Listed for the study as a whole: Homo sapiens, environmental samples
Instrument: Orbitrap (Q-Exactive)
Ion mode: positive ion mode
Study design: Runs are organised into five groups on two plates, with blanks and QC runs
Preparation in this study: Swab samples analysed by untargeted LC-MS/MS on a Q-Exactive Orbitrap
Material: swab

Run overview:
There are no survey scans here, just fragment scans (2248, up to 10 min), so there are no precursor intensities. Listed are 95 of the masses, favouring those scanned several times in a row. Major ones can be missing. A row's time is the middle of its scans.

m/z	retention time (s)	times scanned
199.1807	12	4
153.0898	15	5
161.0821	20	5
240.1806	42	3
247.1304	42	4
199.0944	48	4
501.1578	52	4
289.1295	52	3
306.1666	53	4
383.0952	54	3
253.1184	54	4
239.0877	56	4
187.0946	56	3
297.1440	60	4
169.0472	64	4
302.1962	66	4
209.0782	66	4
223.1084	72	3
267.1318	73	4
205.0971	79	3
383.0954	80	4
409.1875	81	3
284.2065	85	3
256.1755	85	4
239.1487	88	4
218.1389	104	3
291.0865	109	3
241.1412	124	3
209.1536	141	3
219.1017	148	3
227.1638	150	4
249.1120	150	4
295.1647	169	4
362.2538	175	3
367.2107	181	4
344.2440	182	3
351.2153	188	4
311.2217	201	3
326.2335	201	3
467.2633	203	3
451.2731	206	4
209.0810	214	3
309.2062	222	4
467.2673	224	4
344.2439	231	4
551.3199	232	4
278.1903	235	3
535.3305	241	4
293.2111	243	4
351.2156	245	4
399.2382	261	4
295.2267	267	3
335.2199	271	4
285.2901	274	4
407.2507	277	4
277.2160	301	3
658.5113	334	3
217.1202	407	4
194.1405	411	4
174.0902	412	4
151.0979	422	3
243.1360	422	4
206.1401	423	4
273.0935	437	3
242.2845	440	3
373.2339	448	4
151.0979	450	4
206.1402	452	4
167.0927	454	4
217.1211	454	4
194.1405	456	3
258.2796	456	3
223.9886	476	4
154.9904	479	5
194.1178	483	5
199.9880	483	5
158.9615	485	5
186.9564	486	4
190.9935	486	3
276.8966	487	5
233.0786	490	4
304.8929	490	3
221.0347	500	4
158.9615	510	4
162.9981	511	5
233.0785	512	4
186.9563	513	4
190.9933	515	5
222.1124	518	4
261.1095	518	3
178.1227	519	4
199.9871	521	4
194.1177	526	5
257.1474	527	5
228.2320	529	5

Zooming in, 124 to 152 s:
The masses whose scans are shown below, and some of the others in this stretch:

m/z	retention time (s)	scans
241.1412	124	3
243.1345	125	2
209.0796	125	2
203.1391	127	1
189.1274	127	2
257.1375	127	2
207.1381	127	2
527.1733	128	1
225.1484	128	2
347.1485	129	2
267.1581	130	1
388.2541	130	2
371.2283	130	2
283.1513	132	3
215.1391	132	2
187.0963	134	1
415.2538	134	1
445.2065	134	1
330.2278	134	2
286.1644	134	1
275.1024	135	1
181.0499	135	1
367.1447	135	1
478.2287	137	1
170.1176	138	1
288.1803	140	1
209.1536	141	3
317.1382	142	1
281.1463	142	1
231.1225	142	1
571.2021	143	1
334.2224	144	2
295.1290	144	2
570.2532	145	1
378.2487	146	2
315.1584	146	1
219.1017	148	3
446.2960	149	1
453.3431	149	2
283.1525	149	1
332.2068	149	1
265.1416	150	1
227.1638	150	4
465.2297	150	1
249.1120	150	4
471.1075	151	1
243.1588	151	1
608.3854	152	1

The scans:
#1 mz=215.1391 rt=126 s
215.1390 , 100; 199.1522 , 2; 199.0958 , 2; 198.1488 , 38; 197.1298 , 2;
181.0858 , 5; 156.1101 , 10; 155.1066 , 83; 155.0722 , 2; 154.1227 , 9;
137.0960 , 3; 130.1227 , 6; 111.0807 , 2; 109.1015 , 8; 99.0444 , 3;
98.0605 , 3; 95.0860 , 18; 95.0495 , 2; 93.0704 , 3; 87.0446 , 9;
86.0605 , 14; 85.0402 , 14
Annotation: Tentatively Dethiobiotin, CC1NC(=O)NC1CCCCCC(=O)O (C10H18N2O3, [M+H]+).
Peaks:
85.0402: C3H5N2O+
86.0605: C4H8NO+
87.0446: C4H7O2+
95.0860: C7H11+
109.1015: C8H13+
130.1227: C7H16NO+ (C3H3NO2 lost)
137.0960: C9H13O+ (CH6N2O2 lost)
154.1227: C9H16NO+ (CH3NO2 lost)
155.1066: C9H15O2+ (CH4N2O lost)
215.1390: C10H19N2O3+ (precursor)
Chance of each structure for C10H18N2O3 [M+H]+:
61% Dethiobiotin, CC1NC(=O)NC1CCCCCC(=O)O
39% none of these

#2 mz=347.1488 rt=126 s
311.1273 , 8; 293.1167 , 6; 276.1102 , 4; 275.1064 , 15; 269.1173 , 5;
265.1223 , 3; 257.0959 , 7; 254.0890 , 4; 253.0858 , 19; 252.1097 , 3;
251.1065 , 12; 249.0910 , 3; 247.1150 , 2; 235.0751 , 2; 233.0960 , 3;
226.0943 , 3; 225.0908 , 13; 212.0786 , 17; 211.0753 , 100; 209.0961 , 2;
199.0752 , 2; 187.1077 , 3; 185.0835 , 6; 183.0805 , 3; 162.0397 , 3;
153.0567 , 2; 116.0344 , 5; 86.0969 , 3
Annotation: [M+H]+ of C19H22O6; a weak lead is Oc1ccc2cc1-c1cc(ccc1O)CC(O)C(O)CC(O)C(O)C2 or something close to it.
Peaks:
211.0753: C14H11O2+
225.0908: C15H13O2+
251.1065: C17H15O2+
253.0858: C16H13O3+
257.0959: C19H13O+
269.1173: C17H17O3+ (C2H6O3 lost)
275.1064: C19H15O2+
293.1167: C19H17O3+ (3 H2O lost)
311.1273: C19H19O4+ (2 H2O lost)
Chance of each structure for C19H22O6 [M+H]+:
35% Oc1ccc2cc1-c1cc(ccc1O)CC(O)C(O)CC(O)C(O)C2
11% Oc1ccc2cc1-c1cc(ccc1O)CC(O)C(O)C(O)CC(O)C2
54% none of these

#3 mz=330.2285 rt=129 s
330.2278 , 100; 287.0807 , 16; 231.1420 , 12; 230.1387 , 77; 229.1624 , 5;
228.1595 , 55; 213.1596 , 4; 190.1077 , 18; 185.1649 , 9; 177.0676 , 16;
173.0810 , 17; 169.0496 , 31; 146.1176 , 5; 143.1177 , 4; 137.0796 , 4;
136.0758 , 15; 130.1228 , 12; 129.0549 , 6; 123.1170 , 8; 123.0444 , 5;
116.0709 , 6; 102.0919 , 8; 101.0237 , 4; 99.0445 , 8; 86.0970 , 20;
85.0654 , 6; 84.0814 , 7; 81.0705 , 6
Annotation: Likely formula C17H31NO5 ([M+H]+, ion C17H32NO5+). This scan alone may not settle the call.
Peaks:
81.0705: C6H9+
84.0814: C5H10N+
85.0654: C5H9O+
86.0970: C5H12N+
99.0445: C5H7O2+
101.0237: C4H5O3+
102.0919: C5H12NO+
116.0709: C5H10NO2+
123.0444: C7H7O2+
123.1170: C9H15+
129.0549: C6H9O3+
130.1228: C7H16NO+
136.0758: C8H10NO+
146.1176: C7H16NO2+
169.0496: C8H9O4+
173.0810: C8H13O4+
190.1077: C8H16NO4+
228.1595: C12H22NO3+
230.1387: C11H20NO4+
330.2278: C17H32NO5+ (precursor)
Chance of each structure for C17H31NO5 [M+H]+:
6% COCCN1C(C)(C)CC(OC(=O)CCCC(=O)O)CC1(C)C (in silico)
5% COCCN1C(C)(C)CC(OC(=O)CCC(=O)OC)CC1(C)C (in silico)
89% none of these

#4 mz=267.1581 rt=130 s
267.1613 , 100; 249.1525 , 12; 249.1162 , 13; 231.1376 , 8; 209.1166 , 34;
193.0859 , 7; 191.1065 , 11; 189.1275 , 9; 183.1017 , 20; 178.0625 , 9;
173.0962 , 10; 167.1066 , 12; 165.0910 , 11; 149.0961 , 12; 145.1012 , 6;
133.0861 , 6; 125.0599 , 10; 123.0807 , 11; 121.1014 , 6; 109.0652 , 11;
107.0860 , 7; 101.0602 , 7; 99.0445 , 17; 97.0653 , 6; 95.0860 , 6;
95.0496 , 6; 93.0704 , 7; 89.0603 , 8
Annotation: Losses from the precursor: 2 H2O to 231.1376, C6H10O4 to 121.1014. Low-mass fragments fit 149.0961 C10H13O+, 145.1012 C11H13+, 133.0861 C6H13O3+, 125.0599 C7H9O2+, 123.0807 C8H11O+, 121.1014 C9H13+, 109.0652 C7H9O+, 107.0860 C8H11+, 101.0602 C5H9O2+, 99.0445 C5H7O2+, 97.0653 C6H9O+, 95.0860 C7H11+, 95.0496 C6H7O+, 93.0704 C7H9+, 89.0603 C4H9O2+. Ranked ion formulas (unconfirmed): C15H23O4+ 0.32.

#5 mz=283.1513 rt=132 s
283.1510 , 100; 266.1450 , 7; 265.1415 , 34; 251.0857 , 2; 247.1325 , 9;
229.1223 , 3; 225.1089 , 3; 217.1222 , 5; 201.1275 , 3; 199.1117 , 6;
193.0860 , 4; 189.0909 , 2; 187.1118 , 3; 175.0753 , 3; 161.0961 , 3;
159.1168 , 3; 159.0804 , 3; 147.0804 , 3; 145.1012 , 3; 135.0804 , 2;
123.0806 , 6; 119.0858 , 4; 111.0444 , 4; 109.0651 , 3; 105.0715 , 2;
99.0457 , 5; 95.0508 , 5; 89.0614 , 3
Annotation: Likely formula C13H24O5 ([M+Na]+, ion C13H24NaO5+). This scan alone may not settle the call.
Peaks:
109.0651: C7H9O+
111.0444: C6H7O2+
119.0858: C9H11+
123.0806: C8H11O+
135.0804: C9H11O+
145.1012: C11H13+
147.0804: C10H11O+
159.0804: C11H11O+
159.1168: C12H15+
161.0961: C11H13O+
187.1118: C13H15O+
265.1415: C13H22NaO4+ (H2O lost)
283.1510: C13H24NaO5+ (precursor)

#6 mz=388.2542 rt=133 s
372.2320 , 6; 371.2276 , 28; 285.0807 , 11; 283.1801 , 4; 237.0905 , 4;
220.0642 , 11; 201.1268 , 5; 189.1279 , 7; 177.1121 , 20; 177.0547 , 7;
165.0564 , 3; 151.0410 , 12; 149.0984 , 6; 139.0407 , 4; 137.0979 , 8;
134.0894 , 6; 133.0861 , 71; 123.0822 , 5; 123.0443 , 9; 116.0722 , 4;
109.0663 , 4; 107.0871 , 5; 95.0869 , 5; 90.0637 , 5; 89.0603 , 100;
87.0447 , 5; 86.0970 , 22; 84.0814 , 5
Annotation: Ion formula C16H38NO9+; adduct and structure open.
Peaks:
87.0447: C4H7O2+
89.0603: C4H9O2+
123.0443: C7H7O2+
133.0861: C6H13O3+
177.0547: C10H9O3+
177.1121: C8H17O4+
189.1279: C13H17O+
201.1268: C14H17O+
371.2276: C16H35O9+ (NH3 lost)

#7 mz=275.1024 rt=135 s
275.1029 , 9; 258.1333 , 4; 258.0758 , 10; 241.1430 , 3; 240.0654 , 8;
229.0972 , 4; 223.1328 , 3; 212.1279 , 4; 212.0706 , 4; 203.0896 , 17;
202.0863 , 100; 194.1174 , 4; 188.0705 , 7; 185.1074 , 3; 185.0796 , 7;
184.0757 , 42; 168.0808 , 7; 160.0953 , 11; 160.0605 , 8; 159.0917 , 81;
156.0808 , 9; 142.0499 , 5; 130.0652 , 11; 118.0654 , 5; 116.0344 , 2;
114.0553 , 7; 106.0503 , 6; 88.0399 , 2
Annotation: Formula only (level 4): C14H14N2O4, [M+H]+.
Peaks:
106.0503: C3H8NO3+
114.0553: C5H8NO2+
118.0654: C8H8N+
130.0652: C9H8N+
142.0499: C6H8NO3+
156.0808: C11H10N+
159.0917: C10H11N2+
160.0605: C6H10NO4+
168.0808: C12H10N+
184.0757: C12H10NO+ (C2H5NO3 lost)
188.0705: C11H10NO2+ (C3H5NO2 lost)
202.0863: C12H12NO2+ (C2H3NO2 lost)
240.0654: C14H10NO3+ (H2O + NH3 lost)
258.0758: C14H12NO4+ (NH3 lost)
275.1029: C14H15N2O4+ (precursor)

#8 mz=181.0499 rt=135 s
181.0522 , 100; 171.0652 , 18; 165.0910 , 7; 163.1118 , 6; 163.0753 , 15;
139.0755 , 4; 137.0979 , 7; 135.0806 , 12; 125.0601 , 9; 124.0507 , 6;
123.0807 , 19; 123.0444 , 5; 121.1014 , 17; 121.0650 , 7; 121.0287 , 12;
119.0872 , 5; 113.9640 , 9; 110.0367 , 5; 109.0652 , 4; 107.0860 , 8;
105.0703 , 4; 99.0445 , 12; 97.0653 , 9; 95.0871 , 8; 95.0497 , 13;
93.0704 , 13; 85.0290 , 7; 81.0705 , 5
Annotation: Losses from the precursor: C2H4O2 to 121.0287, C3H2O3 to 95.0497. Low-mass fragments fit 125.0601 C7H9O2+, 124.0507 C5H6N3O+, 123.0444 C7H7O2+, 121.0650 C8H9O+, 109.0652 C7H9O+, 105.0703 C8H9+, 99.0445 C5H7O2+, 95.0497 C6H7O+, 93.0704 C7H9+, 85.0290 C4H5O2+.

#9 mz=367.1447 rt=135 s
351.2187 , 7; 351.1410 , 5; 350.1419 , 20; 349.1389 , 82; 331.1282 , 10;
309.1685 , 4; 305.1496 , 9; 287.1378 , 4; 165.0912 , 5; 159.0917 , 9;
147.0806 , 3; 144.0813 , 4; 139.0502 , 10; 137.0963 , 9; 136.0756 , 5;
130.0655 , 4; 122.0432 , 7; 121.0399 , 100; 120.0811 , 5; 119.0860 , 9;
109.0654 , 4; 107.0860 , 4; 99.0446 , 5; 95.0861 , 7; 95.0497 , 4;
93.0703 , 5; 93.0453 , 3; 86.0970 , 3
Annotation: Low-mass fragments fit 159.0917 C10H11N2+, 139.0502 C6H7N2O2+, 137.0963 C9H13O+, 136.0756 C8H10NO+, 119.0860 C9H11+, 99.0446 C5H7O2+, 95.0861 C7H11+, 93.0703 C7H9+.

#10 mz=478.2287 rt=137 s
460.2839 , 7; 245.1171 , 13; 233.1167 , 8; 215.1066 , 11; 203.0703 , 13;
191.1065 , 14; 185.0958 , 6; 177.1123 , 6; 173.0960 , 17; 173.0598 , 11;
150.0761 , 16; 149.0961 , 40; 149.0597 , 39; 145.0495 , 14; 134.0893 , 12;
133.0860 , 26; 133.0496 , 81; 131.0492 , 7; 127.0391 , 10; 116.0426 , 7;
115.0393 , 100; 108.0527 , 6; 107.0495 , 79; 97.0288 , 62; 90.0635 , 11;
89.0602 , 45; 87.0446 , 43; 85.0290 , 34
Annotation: [M+NH4]+ of C21H32O11; a weak lead is CC(CCc1ccc(O)cc1)OC1OC(COC2OCC(O)(CO)C2O)C(O)C(O)C1O or something close to it. Likely class: Fatty Acyls.
Peaks:
85.0290: C4H5O2+
87.0446: C4H7O2+
89.0602: C4H9O2+
97.0288: C5H5O2+
107.0495: C7H7O+
115.0393: C5H7O3+
127.0391: C6H7O3+
131.0492: C9H7O+
133.0496: C5H9O4+
133.0860: C6H13O3+
145.0495: C6H9O4+
149.0597: C9H9O2+
149.0961: C10H13O+
150.0761: C5H12NO4+
173.0598: C11H9O2+
173.0960: C12H13O+
177.1123: C8H17O4+
185.0958: C13H13O+
191.1065: C12H15O2+
203.0703: C12H11O3+
215.1066: C14H15O2+
233.1167: C14H17O3+
245.1171: C15H17O3+

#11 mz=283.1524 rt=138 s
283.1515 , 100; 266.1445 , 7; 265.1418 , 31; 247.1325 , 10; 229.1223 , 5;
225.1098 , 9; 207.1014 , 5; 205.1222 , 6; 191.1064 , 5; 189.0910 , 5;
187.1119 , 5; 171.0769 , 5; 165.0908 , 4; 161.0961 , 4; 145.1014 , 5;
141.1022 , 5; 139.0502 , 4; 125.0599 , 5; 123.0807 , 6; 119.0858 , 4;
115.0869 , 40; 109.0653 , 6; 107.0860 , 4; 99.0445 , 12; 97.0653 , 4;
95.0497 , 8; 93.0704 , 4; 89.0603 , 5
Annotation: Likely formula C13H24O5 ([M+Na]+, ion C13H24NaO5+). This scan alone may not settle the call.
Peaks:
89.0603: C4H9O2+
93.0704: C7H9+
95.0497: C6H7O+
97.0653: C6H9O+
99.0445: C5H7O2+
107.0860: C8H11+
109.0653: C7H9O+
119.0858: C9H11+
123.0807: C8H11O+
125.0599: C7H9O2+
145.1014: C11H13+
161.0961: C11H13O+
165.0908: C10H13O2+
187.1119: C13H15O+
191.1064: C12H15O2+
205.1222: C13H17O2+
225.1098: C10H18NaO4+ (C3H6O lost)
265.1418: C13H22NaO4+ (H2O lost)
283.1515: C13H24NaO5+ (precursor)

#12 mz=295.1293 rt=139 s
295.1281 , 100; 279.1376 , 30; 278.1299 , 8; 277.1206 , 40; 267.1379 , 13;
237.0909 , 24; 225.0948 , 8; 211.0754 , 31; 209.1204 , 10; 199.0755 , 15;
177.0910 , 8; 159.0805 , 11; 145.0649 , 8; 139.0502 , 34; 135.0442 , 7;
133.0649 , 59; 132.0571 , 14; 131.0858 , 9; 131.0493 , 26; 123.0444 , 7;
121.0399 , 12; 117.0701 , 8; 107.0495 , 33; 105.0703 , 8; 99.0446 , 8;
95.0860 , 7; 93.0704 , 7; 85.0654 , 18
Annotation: Tentative composition C14H19N2O5+.
Peaks:
85.0654: C5H9O+
93.0704: C7H9+
95.0860: C7H11+
99.0446: C5H7O2+
105.0703: C8H9+
107.0495: C7H7O+
117.0701: C9H9+
121.0399: C6H5N2O+
123.0444: C7H7O2+
131.0493: C9H7O+
131.0858: C10H11+
132.0571: C9H8O+•
133.0649: C9H9O+
135.0442: C8H7O2+
139.0502: C6H7N2O2+
145.0649: C10H9O+
159.0805: C11H11O+
177.0910: C11H13O2+
199.0755: C13H11O2+
295.1281: C14H19N2O5+ (precursor)

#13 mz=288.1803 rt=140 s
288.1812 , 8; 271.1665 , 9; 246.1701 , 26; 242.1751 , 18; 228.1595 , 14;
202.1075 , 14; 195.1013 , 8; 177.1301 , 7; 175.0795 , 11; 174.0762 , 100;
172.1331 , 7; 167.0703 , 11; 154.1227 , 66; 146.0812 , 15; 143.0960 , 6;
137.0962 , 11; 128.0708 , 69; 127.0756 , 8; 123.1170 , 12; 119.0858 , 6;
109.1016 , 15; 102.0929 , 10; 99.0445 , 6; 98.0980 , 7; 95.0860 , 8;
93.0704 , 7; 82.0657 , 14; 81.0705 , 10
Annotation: Likely formula C14H25NO5 ([M+H]+, ion C14H26NO5+). Likely class: Carboxylic acids and derivatives.
Peaks:
81.0705: C6H9+
82.0657: C5H8N+
93.0704: C7H9+
95.0860: C7H11+
99.0445: C5H7O2+
109.1016: C8H13+
119.0858: C9H11+
123.1170: C9H15+
127.0756: C7H11O2+
128.0708: C6H10NO2+
137.0962: C9H13O+
146.0812: C6H12NO3+
154.1227: C9H16NO+
172.1331: C9H18NO2+
174.0762: C7H12NO4+
195.1013: C11H15O3+
202.1075: C9H16NO4+ (C5H10O lost)
228.1595: C12H22NO3+ (C2H4O2 lost)
242.1751: C13H24NO3+ (CH2O2 lost)
246.1701: C12H24NO4+ (C2H2O lost)
288.1812: C14H26NO5+ (precursor)

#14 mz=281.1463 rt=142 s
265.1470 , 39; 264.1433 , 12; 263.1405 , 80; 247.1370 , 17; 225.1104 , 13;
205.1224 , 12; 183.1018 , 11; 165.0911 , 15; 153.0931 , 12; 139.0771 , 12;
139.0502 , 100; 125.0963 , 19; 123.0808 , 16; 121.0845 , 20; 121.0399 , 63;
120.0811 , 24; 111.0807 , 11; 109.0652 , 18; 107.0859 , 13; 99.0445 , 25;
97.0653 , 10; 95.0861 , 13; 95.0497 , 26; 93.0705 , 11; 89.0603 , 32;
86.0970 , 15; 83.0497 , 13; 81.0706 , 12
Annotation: Low-mass fragments fit 125.0963 C8H13O+, 123.0808 C8H11O+, 111.0807 C7H11O+, 109.0652 C7H9O+, 107.0859 C8H11+, 99.0445 C5H7O2+, 97.0653 C6H9O+, 95.0861 C7H11+, 95.0497 C6H7O+, 93.0705 C7H9+, 89.0603 C4H9O2+, 86.0970 C5H12N+, 83.0497 C5H7O+, 81.0706 C6H9+.

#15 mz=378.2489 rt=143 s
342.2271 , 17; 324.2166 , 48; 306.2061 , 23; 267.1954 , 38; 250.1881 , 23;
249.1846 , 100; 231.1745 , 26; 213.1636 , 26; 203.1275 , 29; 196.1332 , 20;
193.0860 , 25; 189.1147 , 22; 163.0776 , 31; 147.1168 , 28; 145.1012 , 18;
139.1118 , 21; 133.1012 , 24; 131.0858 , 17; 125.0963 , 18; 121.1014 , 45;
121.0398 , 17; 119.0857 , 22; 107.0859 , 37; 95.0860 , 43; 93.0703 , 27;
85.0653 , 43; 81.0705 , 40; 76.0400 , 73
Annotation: Likely formula C18H35NO7 ([M+H]+, ion C18H36NO7+). Likely class: Carboxylic acids and derivatives.
Peaks:
76.0400: C2H6NO2+
81.0705: C6H9+
85.0653: C5H9O+
93.0703: C7H9+
95.0860: C7H11+
107.0859: C8H11+
119.0857: C9H11+
121.1014: C9H13+
125.0963: C8H13O+
131.0858: C10H11+
133.1012: C10H13+
139.1118: C9H15O+
145.1012: C11H13+
147.1168: C11H15+
189.1147: C12H15NO+•
193.0860: C11H13O3+
196.1332: C11H18NO2+
203.1275: C10H19O4+
213.1636: C16H21+
231.1745: C16H23O+
249.1846: C16H25O2+
267.1954: C16H27O3+
306.2061: C18H28NO3+
324.2166: C18H30NO4+ (3 H2O lost)
342.2271: C18H32NO5+ (2 H2O lost)

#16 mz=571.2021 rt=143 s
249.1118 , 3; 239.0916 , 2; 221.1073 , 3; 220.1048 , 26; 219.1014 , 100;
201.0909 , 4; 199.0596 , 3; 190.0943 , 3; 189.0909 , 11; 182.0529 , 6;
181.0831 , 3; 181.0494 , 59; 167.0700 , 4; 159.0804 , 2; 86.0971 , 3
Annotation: Ion formula C26H35O14+; adduct and structure open.
Peaks:
167.0700: C9H11O3+
181.0494: C9H9O4+
189.0909: C12H13O2+
219.1014: C13H15O3+

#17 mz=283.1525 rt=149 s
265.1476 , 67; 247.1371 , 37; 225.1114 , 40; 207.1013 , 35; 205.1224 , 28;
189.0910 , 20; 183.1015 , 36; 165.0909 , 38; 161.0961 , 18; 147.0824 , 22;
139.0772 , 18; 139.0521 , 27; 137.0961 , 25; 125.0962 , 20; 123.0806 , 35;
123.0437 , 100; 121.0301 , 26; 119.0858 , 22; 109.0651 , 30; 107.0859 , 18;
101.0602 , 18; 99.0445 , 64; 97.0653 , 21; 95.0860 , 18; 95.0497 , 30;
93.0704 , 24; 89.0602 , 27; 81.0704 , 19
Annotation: Low-mass fragments fit 137.0961 C9H13O+, 125.0962 C8H13O+, 123.0806 C8H11O+, 119.0858 C9H11+, 109.0651 C7H9O+, 107.0859 C8H11+, 101.0602 C5H9O2+, 99.0445 C5H7O2+, 97.0653 C6H9O+, 95.0860 C7H11+, 93.0704 C7H9+, 89.0602 C4H9O2+, 81.0704 C6H9+.

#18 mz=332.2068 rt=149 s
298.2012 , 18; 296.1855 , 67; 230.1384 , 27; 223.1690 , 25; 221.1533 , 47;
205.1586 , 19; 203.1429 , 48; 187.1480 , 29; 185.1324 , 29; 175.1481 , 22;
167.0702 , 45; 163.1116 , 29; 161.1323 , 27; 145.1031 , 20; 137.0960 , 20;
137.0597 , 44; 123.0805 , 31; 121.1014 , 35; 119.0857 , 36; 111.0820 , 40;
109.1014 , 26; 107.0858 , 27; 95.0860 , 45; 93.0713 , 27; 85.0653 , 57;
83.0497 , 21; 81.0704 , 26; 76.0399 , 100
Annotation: Likely formula C16H29NO6 ([M+H]+, ion C16H30NO6+).
Peaks:
76.0399: C2H6NO2+
81.0704: C6H9+
83.0497: C5H7O+
85.0653: C5H9O+
95.0860: C7H11+
107.0858: C8H11+
109.1014: C8H13+
119.0857: C9H11+
121.1014: C9H13+
123.0805: C8H11O+
137.0597: C8H9O2+
137.0960: C9H13O+
161.1323: C12H17+
163.1116: C11H15O+
167.0702: C9H11O3+
175.1481: C13H19+
185.1324: C14H17+
187.1480: C14H19+
203.1429: C14H19O+
205.1586: C14H21O+
221.1533: C14H21O2+
223.1690: C14H23O2+
230.1384: C11H20NO4+
296.1855: C16H26NO4+ (2 H2O lost)

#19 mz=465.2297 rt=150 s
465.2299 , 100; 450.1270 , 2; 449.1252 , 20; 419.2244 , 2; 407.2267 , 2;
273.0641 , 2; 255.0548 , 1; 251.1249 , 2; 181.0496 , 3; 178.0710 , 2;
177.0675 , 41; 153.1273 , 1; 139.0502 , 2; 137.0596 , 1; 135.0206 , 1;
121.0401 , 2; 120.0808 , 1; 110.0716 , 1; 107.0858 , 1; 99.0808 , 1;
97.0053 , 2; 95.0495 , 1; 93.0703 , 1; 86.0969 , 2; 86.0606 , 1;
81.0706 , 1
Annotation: Likely formula C19H38O11 ([M+Na]+, ion C19H38NaO11+). Likely class: Carboxylic acids and derivatives. Another ion of the same compound would help confirm this.
Peaks:
181.0496: C9H9O4+
419.2244: C18H36NaO9+ (CH2O2 lost)
465.2299: C19H38NaO11+ (precursor)

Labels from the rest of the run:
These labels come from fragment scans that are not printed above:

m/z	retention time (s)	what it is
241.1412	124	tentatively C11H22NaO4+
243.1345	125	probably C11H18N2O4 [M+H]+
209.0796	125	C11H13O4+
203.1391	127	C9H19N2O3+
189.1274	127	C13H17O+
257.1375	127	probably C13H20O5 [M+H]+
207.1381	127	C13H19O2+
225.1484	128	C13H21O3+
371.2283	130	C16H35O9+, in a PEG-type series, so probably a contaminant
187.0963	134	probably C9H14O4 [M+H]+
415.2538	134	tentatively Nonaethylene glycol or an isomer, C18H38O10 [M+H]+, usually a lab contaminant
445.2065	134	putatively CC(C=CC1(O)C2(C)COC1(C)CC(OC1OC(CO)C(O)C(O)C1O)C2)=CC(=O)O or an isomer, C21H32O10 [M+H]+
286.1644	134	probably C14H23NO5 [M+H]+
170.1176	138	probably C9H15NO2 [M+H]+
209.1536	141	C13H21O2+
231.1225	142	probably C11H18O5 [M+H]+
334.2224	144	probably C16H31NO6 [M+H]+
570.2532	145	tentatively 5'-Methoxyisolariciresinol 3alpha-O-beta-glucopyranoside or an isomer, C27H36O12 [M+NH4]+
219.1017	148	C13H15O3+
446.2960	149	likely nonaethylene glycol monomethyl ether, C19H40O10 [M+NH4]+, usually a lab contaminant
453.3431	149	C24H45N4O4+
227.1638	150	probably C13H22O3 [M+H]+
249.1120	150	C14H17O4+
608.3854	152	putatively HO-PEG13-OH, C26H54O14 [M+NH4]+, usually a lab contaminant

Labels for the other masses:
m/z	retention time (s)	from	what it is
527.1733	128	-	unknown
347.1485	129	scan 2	tentatively Oc1ccc2cc1-c1cc(ccc1O)CC(O)C(O)CC(O)C(O)C2 or an isomer, C19H22O6 [M+H]+
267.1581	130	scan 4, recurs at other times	unknown (perhaps background, or a peak's tail)
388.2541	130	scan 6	C16H38NO9+
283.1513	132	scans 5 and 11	probably C13H24O5 [M+Na]+
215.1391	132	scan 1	tentatively Dethiobiotin, C10H18N2O3 [M+H]+
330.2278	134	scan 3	probably C17H31NO5 [M+H]+
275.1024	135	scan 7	probably C14H14N2O4 [M+H]+
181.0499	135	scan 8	unknown
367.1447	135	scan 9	unknown
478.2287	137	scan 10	tentatively CC(CCc1ccc(O)cc1)OC1OC(COC2OCC(O)(CO)C2O)C(O)C(O)C1O or an isomer, C21H32O11 [M+NH4]+
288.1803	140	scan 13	probably C14H25NO5 [M+H]+
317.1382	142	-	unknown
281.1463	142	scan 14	unknown
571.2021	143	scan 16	C26H35O14+
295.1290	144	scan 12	tentatively C14H19N2O5+
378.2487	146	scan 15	probably C18H35NO7 [M+H]+
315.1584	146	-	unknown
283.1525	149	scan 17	unknown
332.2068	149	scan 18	probably C16H29NO6 [M+H]+
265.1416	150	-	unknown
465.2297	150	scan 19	probably C19H38O11 [M+Na]+
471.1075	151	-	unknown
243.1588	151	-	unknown